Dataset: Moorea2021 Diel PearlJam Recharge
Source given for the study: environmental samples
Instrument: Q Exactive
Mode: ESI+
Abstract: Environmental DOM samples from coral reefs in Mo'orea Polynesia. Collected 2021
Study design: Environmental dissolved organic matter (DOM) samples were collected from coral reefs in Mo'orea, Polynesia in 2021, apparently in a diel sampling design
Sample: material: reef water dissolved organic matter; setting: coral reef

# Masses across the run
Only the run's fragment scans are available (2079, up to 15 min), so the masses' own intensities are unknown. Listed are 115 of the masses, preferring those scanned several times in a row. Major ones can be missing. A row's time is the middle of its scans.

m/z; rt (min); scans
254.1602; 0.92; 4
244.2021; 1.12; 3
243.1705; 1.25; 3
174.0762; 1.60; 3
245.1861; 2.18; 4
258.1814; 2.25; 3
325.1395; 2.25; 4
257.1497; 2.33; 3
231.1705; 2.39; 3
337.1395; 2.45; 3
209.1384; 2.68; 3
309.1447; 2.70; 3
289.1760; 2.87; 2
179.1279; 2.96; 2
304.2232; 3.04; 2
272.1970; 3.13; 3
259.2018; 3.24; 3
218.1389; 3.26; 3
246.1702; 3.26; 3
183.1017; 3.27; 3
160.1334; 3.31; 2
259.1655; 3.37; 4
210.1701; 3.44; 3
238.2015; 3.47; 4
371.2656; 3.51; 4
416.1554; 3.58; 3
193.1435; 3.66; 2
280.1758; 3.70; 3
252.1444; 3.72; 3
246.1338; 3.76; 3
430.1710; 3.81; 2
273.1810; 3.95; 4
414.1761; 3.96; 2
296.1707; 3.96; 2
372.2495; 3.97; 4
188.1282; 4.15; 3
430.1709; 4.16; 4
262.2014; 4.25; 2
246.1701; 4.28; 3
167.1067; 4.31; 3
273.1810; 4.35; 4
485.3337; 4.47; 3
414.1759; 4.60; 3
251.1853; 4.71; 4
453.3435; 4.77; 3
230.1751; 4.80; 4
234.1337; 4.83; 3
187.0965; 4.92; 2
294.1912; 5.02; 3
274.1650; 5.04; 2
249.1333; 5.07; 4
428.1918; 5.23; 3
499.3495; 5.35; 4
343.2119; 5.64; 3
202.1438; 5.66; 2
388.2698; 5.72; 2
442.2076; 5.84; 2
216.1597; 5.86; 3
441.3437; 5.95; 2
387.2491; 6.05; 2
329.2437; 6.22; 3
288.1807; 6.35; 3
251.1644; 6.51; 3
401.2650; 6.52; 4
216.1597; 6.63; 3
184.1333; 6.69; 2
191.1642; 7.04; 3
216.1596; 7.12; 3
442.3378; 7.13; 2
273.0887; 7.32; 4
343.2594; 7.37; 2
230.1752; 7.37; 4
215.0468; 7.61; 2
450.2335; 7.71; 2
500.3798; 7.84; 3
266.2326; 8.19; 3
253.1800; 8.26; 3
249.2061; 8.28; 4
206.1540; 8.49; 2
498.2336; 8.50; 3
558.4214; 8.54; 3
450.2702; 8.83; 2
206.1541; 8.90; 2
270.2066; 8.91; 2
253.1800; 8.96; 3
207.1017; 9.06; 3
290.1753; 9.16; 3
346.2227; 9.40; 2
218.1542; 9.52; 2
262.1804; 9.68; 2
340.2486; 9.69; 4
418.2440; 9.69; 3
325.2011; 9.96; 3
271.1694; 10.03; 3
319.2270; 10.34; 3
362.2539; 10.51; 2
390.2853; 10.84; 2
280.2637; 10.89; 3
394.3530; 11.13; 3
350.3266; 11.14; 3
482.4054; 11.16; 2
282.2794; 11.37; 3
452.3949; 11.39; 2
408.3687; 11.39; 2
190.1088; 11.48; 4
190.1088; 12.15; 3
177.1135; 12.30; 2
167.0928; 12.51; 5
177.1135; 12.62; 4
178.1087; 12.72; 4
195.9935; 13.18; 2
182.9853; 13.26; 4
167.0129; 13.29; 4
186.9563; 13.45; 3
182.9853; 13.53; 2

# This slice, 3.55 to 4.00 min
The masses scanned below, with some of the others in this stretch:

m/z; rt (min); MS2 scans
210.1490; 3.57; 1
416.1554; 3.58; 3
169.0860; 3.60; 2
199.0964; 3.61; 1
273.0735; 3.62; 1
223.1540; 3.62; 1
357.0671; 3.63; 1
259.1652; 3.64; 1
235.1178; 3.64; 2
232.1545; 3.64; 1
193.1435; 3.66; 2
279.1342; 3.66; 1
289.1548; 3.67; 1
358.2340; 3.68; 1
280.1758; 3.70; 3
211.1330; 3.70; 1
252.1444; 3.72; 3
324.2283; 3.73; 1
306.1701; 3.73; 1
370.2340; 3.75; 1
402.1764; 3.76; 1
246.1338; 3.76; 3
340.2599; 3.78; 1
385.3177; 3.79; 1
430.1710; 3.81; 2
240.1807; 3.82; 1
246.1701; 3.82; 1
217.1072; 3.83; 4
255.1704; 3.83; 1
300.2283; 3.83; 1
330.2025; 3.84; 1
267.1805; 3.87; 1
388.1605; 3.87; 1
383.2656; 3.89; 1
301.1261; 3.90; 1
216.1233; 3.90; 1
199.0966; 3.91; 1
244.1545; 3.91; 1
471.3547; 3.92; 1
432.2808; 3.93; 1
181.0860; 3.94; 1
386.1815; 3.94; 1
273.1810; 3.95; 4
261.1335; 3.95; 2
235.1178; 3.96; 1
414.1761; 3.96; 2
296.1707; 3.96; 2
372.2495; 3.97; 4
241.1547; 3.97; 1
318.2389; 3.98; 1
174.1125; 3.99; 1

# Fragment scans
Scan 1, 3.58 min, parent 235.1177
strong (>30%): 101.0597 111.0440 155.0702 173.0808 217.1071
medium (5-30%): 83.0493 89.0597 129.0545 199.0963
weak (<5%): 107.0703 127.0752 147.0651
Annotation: [M+H]+ of C10H18O6; best candidate, uncertain: 6-[2-(2-hydroxyethoxy)ethoxy]-6-oxohexanoic acid, O=C(O)CCCCC(=O)OCCOCCO.
Possible structures for C10H18O6 [M+H]+ (probability): 6-[2-(2-hydroxyethoxy)ethoxy]-6-oxohexanoic acid, O=C(O)CCCCC(=O)OCCOCCO: 0.53; bis(2-hydroxyethyl) hexanedioate, O=C(CCCCC(=O)OCCO)OCCO: 0.18; not listed: 0.29
Assigned peaks: 217.1071 C10H17O5+; 199.0963 C10H15O4+; 173.0808 C8H13O4+; 155.0702 C8H11O3+; 129.0545 C6H9O3+; 111.0440 C6H7O2+; 107.0703 C4H11O3+; 101.0597 C5H9O2+; 89.0597 C4H9O2+; 83.0493 C5H7O+

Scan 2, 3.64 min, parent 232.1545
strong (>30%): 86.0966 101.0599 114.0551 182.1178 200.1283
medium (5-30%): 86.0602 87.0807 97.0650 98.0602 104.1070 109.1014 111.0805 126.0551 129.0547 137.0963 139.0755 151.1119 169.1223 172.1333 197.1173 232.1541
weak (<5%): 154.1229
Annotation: The ion is C11H22NO4+.
Assigned peaks: 232.1541 C11H22NO4+ precursor; 200.1283 C10H18NO3+; 197.1173 C11H17O3+; 182.1178 C10H16NO2+; 172.1333 C9H18NO2+; 169.1223 C10H17O2+; 154.1229 C9H16NO+; 151.1119 C10H15O+; 139.0755 C8H11O2+; 137.0963 C9H13O+; 129.0547 C6H9O3+; 126.0551 C6H8NO2+; 114.0551 C5H8NO2+; 111.0805 C7H11O+; 109.1014 C8H13+; 104.1070 C5H14NO+; 101.0599 C5H9O2+; 98.0602 C5H8NO+; 97.0650 C6H9O+; 87.0807 C5H11O+; 86.0966 C5H12N+; 86.0602 C4H8NO+

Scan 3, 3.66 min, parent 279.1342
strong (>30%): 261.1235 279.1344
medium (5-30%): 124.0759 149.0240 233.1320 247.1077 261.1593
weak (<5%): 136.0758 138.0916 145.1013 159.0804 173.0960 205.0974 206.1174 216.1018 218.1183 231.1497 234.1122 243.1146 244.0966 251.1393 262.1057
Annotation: The ion is C14H19N2O4+.
Assigned peaks: 279.1344 C14H19N2O4+ precursor; 261.1235 C14H17N2O3+; 251.1393 C13H19N2O3+; 247.1077 C13H15N2O3+; 244.0966 C14H14NO3+; 234.1122 C13H16NO3+; 218.1183 C13H16NO2+; 216.1018 C13H14NO2+; 206.1174 C12H16NO2+; 205.0974 C11H13N2O2+; 173.0960 C12H13O+; 159.0804 C11H11O+; 149.0240 C8H5O3+; 145.1013 C11H13+; 138.0916 C8H12NO+; 136.0758 C8H10NO+; 124.0759 C7H10NO+

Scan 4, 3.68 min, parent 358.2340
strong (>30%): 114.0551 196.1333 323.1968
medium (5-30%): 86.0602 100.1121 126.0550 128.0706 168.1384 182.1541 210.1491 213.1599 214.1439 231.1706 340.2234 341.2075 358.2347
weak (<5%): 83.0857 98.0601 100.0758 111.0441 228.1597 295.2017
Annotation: Ion C17H32N3O5+, likely [M+H]+ of C17H31N3O5; structure open.
Assigned peaks: 358.2347 C17H32N3O5+ precursor; 341.2075 C17H29N2O5+; 340.2234 C17H30N3O4+; 323.1968 C17H27N2O4+; 231.1706 C11H23N2O3+; 214.1439 C11H20NO3+; 213.1599 C11H21N2O2+; 210.1491 C12H20NO2+; 196.1333 C11H18NO2+; 182.1541 C11H20NO+; 168.1384 C10H18NO+; 128.0706 C6H10NO2+; 126.0550 C6H8NO2+; 114.0551 C5H8NO2+; 111.0441 C6H7O2+; 100.1121 C6H14N+; 98.0601 C5H8NO+; 86.0602 C4H8NO+

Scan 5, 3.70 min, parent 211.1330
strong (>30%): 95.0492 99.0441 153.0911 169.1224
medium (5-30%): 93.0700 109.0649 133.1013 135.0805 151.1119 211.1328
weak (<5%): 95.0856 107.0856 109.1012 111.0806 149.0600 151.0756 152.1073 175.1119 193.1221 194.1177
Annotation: The ion is C12H19O3+.
Assigned peaks: 211.1328 C12H19O3+ precursor; 175.1119 C12H15O+; 169.1224 C10H17O2+; 153.0911 C9H13O2+; 151.1119 C10H15O+; 135.0805 C9H11O+; 133.1013 C10H13+; 109.0649 C7H9O+; 99.0441 C5H7O2+; 95.0856 C7H11+; 95.0492 C6H7O+; 93.0700 C7H9+

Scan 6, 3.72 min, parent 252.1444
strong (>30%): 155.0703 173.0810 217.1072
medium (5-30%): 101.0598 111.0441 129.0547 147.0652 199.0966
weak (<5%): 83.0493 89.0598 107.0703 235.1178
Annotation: Comes out with scan 1, and the two masses fit one molecule, C10H18O6, as [M+H]+ there and [M+NH4]+ here. So this ion is probably C10H22NO6+.
Assigned peaks: 217.1072 C10H17O5+; 199.0966 C10H15O4+; 173.0810 C8H13O4+; 155.0703 C8H11O3+; 147.0652 C6H11O4+; 129.0547 C6H9O3+; 111.0441 C6H7O2+; 101.0598 C5H9O2+; 89.0598 C4H9O2+; 83.0493 C5H7O+

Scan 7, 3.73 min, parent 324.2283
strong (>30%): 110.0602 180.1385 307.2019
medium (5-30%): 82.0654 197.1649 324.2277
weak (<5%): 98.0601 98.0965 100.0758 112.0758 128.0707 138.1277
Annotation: The ion is C17H30N3O3+.
Assigned peaks: 324.2277 C17H30N3O3+ precursor; 307.2019 C17H27N2O3+; 197.1649 C11H21N2O+; 180.1385 C11H18NO+; 110.0602 C6H8NO+; 82.0654 C5H8N+

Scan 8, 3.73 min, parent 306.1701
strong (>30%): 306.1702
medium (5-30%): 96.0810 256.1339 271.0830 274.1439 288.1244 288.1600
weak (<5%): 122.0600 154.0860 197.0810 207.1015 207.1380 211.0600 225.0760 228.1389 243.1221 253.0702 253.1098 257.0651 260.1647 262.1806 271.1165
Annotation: The ion is C17H24NO4+.
Possible structures for C17H23NO4 [M+H]+ (probability): COC1CC=C2CCN3CCCC4(O)COC(=O)C=C4C23C1: 0.13; COC1CC=C2CCN3CCCC4(CO)OC(=O)C=C4C23C1: 0.04; not listed: 0.83
Assigned peaks: 306.1702 C17H24NO4+ precursor; 288.1600 C17H22NO3+; 274.1439 C16H20NO3+; 262.1806 C16H24NO2+; 260.1647 C16H22NO2+; 256.1339 C16H18NO2+; 228.1389 C15H18NO+; 207.1380 C13H19O2+; 207.1015 C12H15O3+; 197.0810 C10H13O4+; 154.0860 C8H12NO2+; 122.0600 C7H8NO+; 96.0810 C6H10N+

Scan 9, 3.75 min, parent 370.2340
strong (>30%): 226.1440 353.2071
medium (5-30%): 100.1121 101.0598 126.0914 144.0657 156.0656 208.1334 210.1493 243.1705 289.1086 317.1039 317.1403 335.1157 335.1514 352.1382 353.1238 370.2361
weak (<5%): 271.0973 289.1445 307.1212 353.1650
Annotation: The ion is C18H32N3O5+.
Assigned peaks: 370.2361 C18H32N3O5+ precursor; 353.2071 C18H29N2O5+; 243.1705 C12H23N2O3+; 226.1440 C12H20NO3+; 210.1493 C12H20NO2+; 208.1334 C12H18NO2+; 156.0656 C7H10NO3+; 144.0657 C6H10NO3+; 126.0914 C7H12NO+; 101.0598 C5H9O2+; 100.1121 C6H14N+

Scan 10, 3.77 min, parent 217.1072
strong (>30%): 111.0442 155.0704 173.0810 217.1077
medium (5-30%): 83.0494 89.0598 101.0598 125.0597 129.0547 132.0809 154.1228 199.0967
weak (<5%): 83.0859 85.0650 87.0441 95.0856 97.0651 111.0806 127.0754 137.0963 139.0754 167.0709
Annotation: The ion is C10H17O5+.
Assigned peaks: 217.1077 C10H17O5+ precursor; 199.0967 C10H15O4+; 173.0810 C8H13O4+; 155.0704 C8H11O3+; 139.0754 C8H11O2+; 129.0547 C6H9O3+; 125.0597 C7H9O2+; 111.0442 C6H7O2+; 101.0598 C5H9O2+; 89.0598 C4H9O2+; 83.0494 C5H7O+

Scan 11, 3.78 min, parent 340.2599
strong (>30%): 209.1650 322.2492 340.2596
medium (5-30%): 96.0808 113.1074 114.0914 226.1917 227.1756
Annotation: The ion is C18H34N3O3+. Class: Lactams.
Assigned peaks: 340.2596 C18H34N3O3+ precursor; 322.2492 C18H32N3O2+; 227.1756 C12H23N2O2+; 226.1917 C12H24N3O+; 209.1650 C12H21N2O+; 114.0914 C6H12NO+; 113.1074 C6H13N2+; 96.0808 C6H10N+

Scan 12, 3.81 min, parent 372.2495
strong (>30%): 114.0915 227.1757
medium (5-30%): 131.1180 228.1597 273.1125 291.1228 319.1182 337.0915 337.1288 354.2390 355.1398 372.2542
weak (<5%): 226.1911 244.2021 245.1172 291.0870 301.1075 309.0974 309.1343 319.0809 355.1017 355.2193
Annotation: Ion C18H34N3O5+, likely [M+H]+ of C18H33N3O5; structure open.
Assigned peaks: 354.2390 C18H32N3O4+; 244.2021 C12H26N3O2+; 228.1597 C12H22NO3+; 227.1757 C12H23N2O2+; 131.1180 C6H15N2O+; 114.0915 C6H12NO+

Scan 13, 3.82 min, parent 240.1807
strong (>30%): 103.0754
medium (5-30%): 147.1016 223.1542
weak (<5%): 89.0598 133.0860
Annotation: [M+NH4]+ of C10H22O5: Tetraglyme, COCCOCCOCCOCCOC. Class: Organooxygen compounds.
Possible structures for C10H22O5 [M+NH4]+ (probability): Tetraglyme, COCCOCCOCCOCCOC: 0.97; not listed: 0.03
Assigned peaks: 223.1542 C10H23O5+; 147.1016 C7H15O3+ from *CCOCCOCCOC; 103.0754 C5H11O2+ from *CCOCCOC

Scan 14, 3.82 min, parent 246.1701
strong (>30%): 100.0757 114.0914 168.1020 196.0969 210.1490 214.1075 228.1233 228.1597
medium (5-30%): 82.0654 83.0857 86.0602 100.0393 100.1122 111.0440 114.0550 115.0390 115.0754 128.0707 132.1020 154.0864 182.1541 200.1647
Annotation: The ion is C12H24NO4+.
Assigned peaks: 228.1597 C12H22NO3+; 210.1490 C12H20NO2+; 200.1647 C11H22NO2+; 182.1541 C11H20NO+; 168.1020 C9H14NO2+; 132.1020 C6H14NO2+; 128.0707 C6H10NO2+; 115.0754 C6H11O2+; 115.0390 C5H7O3+; 114.0914 C6H12NO+; 114.0550 C5H8NO2+; 111.0440 C6H7O2+; 100.1122 C6H14N+; 100.0757 C5H10NO+; 100.0393 C4H6NO2+; 86.0602 C4H8NO+; 83.0857 C6H11+; 82.0654 C5H8N+

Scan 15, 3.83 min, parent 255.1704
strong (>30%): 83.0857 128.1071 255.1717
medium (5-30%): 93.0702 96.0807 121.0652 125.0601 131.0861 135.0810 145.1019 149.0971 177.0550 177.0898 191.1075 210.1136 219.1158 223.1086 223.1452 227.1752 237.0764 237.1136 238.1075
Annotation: The ion is C13H23N2O3+. Another ion of the same compound would help confirm this.
Assigned peaks: 255.1717 C13H23N2O3+ precursor; 227.1752 C12H23N2O2+; 223.1452 C12H19N2O2+; 210.1136 C11H16NO3+; 191.1075 C12H15O2+; 149.0971 C10H13O+; 145.1019 C11H13+; 135.0810 C9H11O+; 131.0861 C10H11+; 128.1071 C7H14NO+; 125.0601 C7H9O2+; 121.0652 C8H9O+; 96.0807 C6H10N+; 93.0702 C7H9+; 83.0857 C6H11+

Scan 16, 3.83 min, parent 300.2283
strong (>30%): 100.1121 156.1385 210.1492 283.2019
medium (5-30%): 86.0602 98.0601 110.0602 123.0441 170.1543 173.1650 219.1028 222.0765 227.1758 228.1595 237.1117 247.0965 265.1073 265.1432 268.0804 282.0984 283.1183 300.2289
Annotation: Ion C15H30N3O3+, likely [M+H]+ of C15H29N3O3; structure open.
Assigned peaks: 300.2289 C15H30N3O3+ precursor; 283.2019 C15H27N2O3+; 228.1595 C12H22NO3+; 227.1758 C12H23N2O2+; 210.1492 C12H20NO2+; 173.1650 C9H21N2O+; 170.1543 C10H20NO+; 156.1385 C9H18NO+; 123.0441 C7H7O2+; 110.0602 C6H8NO+; 100.1121 C6H14N+; 98.0601 C5H8NO+; 86.0602 C4H8NO+

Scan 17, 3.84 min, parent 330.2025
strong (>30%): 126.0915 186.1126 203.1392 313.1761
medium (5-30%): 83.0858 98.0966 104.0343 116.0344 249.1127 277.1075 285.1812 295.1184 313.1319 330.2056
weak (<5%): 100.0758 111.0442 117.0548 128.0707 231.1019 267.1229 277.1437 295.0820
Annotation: Tentative composition C15H28N3O5+.
Assigned peaks: 330.2056 C15H28N3O5+ precursor; 313.1761 C15H25N2O5+; 285.1812 C14H25N2O4+; 203.1392 C9H19N2O3+; 186.1126 C9H16NO3+; 128.0707 C6H10NO2+; 126.0915 C7H12NO+; 116.0344 C4H6NO3+; 104.0343 C3H6NO3+; 100.0758 C5H10NO+; 98.0966 C6H12N+; 83.0858 C6H11+

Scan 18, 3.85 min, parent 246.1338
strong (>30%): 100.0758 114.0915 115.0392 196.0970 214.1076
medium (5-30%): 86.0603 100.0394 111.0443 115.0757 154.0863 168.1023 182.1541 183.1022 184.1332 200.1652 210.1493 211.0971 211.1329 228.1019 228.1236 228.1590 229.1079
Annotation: Ion C11H20NO5+, likely [M+H]+ of C11H19NO5; structure open.
Assigned peaks: 229.1079 C11H17O5+; 228.1236 C11H18NO4+; 214.1076 C10H16NO4+; 211.0971 C11H15O4+; 196.0970 C10H14NO3+; 184.1332 C10H18NO2+; 183.1022 C10H15O3+; 168.1023 C9H14NO2+; 154.0863 C8H12NO2+; 115.0757 C6H11O2+; 115.0392 C5H7O3+; 114.0915 C6H12NO+; 111.0443 C6H7O2+; 100.0758 C5H10NO+; 100.0394 C4H6NO2+; 86.0603 C4H8NO+

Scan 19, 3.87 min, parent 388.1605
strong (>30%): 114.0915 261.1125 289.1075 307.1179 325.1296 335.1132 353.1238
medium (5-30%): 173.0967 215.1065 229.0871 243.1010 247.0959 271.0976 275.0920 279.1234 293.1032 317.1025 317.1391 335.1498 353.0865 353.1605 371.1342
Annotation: The ion is C17H26NO9+. Class: Prenol lipids.
Assigned peaks: 371.1342 C17H23O9+; 353.1238 C17H21O8+; 335.1132 C17H19O7+; 325.1296 C16H21O7+; 317.1025 C17H17O6+; 307.1179 C16H19O6+; 293.1032 C15H17O6+; 289.1075 C16H17O5+; 279.1234 C15H19O5+; 275.0920 C15H15O5+; 271.0976 C16H15O4+; 261.1125 C15H17O4+; 247.0959 C14H15O4+; 243.1010 C15H15O3+; 229.0871 C14H13O3+; 215.1065 C14H15O2+; 173.0967 C12H13O+

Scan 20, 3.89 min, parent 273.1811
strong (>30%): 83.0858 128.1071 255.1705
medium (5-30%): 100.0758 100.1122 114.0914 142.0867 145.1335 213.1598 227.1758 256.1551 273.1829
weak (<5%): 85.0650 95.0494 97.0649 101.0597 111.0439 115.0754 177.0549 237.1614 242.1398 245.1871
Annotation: Ion C13H25N2O4+, likely [M+H]+ of C13H24N2O4; structure open.
Assigned peaks: 273.1829 C13H25N2O4+ precursor; 256.1551 C13H22NO4+; 255.1705 C13H23N2O3+; 227.1758 C12H23N2O2+; 213.1598 C11H21N2O2+; 145.1335 C7H17N2O+; 142.0867 C7H12NO2+; 128.1071 C7H14NO+; 114.0914 C6H12NO+; 100.1122 C6H14N+; 100.0758 C5H10NO+; 85.0650 C5H9O+; 83.0858 C6H11+

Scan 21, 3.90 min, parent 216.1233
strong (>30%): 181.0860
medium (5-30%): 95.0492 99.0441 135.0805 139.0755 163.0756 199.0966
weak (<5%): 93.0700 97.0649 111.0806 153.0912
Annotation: The ion is C10H18NO4+.
Assigned peaks: 199.0966 C10H15O4+; 181.0860 C10H13O3+; 163.0756 C10H11O2+; 153.0912 C9H13O2+; 139.0755 C8H11O2+; 135.0805 C9H11O+; 99.0441 C5H7O2+; 95.0492 C6H7O+

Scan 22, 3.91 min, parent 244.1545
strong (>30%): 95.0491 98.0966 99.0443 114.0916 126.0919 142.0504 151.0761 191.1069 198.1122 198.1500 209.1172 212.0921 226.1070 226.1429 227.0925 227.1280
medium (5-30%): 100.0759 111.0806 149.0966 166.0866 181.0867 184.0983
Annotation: The ion is C12H22NO4+.
Assigned peaks: 227.1280 C12H19O4+; 209.1172 C12H17O3+; 198.1500 C11H20NO2+; 198.1122 C10H16NO3+; 191.1069 C12H15O2+; 181.0867 C10H13O3+; 166.0866 C9H12NO2+; 151.0761 C9H11O2+; 149.0966 C10H13O+; 111.0806 C7H11O+; 99.0443 C5H7O2+; 95.0491 C6H7O+

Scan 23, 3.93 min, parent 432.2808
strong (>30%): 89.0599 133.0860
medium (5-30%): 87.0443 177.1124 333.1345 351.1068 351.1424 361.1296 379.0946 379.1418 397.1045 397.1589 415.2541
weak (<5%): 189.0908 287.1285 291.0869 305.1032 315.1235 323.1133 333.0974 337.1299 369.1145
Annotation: The ion is C18H42NO10+. Another ion of the same compound would help confirm this.
Assigned peaks: 415.2541 C18H39O10+; 177.1124 C8H17O4+; 133.0860 C6H13O3+; 89.0599 C4H9O2+; 87.0443 C4H7O2+

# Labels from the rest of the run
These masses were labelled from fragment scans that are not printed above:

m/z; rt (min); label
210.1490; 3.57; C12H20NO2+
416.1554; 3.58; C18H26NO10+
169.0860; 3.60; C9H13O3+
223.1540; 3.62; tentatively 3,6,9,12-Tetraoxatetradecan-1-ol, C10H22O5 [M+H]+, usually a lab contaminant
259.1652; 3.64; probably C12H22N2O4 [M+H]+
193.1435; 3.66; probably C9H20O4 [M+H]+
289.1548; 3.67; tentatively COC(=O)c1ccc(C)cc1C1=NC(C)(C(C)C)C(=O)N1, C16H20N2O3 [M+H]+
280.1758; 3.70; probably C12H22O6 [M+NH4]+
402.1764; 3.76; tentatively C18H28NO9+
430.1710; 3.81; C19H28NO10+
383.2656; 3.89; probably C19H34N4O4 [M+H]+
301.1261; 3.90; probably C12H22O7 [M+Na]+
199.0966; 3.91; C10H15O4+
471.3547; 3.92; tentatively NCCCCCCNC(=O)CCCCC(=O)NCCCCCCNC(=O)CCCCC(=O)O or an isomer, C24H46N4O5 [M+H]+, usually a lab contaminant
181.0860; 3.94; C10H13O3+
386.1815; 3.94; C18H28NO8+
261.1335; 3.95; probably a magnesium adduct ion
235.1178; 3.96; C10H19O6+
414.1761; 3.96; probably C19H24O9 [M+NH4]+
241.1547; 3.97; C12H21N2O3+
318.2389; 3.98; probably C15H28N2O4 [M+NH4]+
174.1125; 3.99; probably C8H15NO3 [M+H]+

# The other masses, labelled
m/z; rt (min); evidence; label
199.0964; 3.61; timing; probably [M+H-2H2O]+ of the molecule that gives 235.1178 (C10H18O6), usually a lab contaminant
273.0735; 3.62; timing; probably [M+K]+ of the molecule that gives 235.1178 (C10H18O6), usually a lab contaminant
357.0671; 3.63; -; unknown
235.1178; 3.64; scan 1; tentatively 6-[2-(2-hydroxyethoxy)ethoxy]-6-oxohexanoic acid, C10H18O6 [M+H]+, usually a lab contaminant
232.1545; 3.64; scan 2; C11H22NO4+
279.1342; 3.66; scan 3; C14H19N2O4+
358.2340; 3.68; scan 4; probably C17H31N3O5 [M+H]+
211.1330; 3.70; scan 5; C12H19O3+
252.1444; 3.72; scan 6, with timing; probably [M+NH4]+ of the molecule that gives 235.1178 (C10H18O6), usually a lab contaminant
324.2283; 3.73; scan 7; C17H30N3O3+
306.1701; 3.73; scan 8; C17H24NO4+
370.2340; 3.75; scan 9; C18H32N3O5+
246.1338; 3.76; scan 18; probably C11H19NO5 [M+H]+
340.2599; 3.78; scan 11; C18H34N3O3+
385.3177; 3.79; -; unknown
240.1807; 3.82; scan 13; Tetraglyme, C10H22O5 [M+NH4]+, usually a lab contaminant
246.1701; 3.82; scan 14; C12H24NO4+
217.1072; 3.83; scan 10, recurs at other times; C10H17O5+ (perhaps background, or a peak's tail)
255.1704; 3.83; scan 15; probably C13H23N2O3+
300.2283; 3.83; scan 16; probably C15H29N3O3 [M+H]+
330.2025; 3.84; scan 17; tentatively C15H28N3O5+
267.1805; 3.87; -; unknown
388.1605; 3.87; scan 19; C17H26NO9+
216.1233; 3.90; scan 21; C10H18NO4+
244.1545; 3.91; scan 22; C12H22NO4+
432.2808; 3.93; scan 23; probably C18H42NO10+, in a PEG-type series, so probably a contaminant
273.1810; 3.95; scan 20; probably C13H24N2O4 [M+H]+
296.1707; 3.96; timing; probably [M+NH4]+ of the molecule that gives 301.1261 (C12H22O7)
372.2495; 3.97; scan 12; probably C18H33N3O5 [M+H]+

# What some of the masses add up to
- At 3.64 min, 4 masses probably come from one molecule, tentatively 6-[2-(2-hydroxyethoxy)ethoxy]-6-oxohexanoic acid (C10H18O6), usually a lab contaminant: 235.1178 [M+H]+, 252.1444 [M+NH4]+, 273.0735 [M+K]+ and 199.0964 [M+H-2H2O]+.
- At 3.90 min, 2 masses probably come from one molecule, C12H22O7: 301.1261 [M+Na]+ and 296.1707 [M+NH4]+.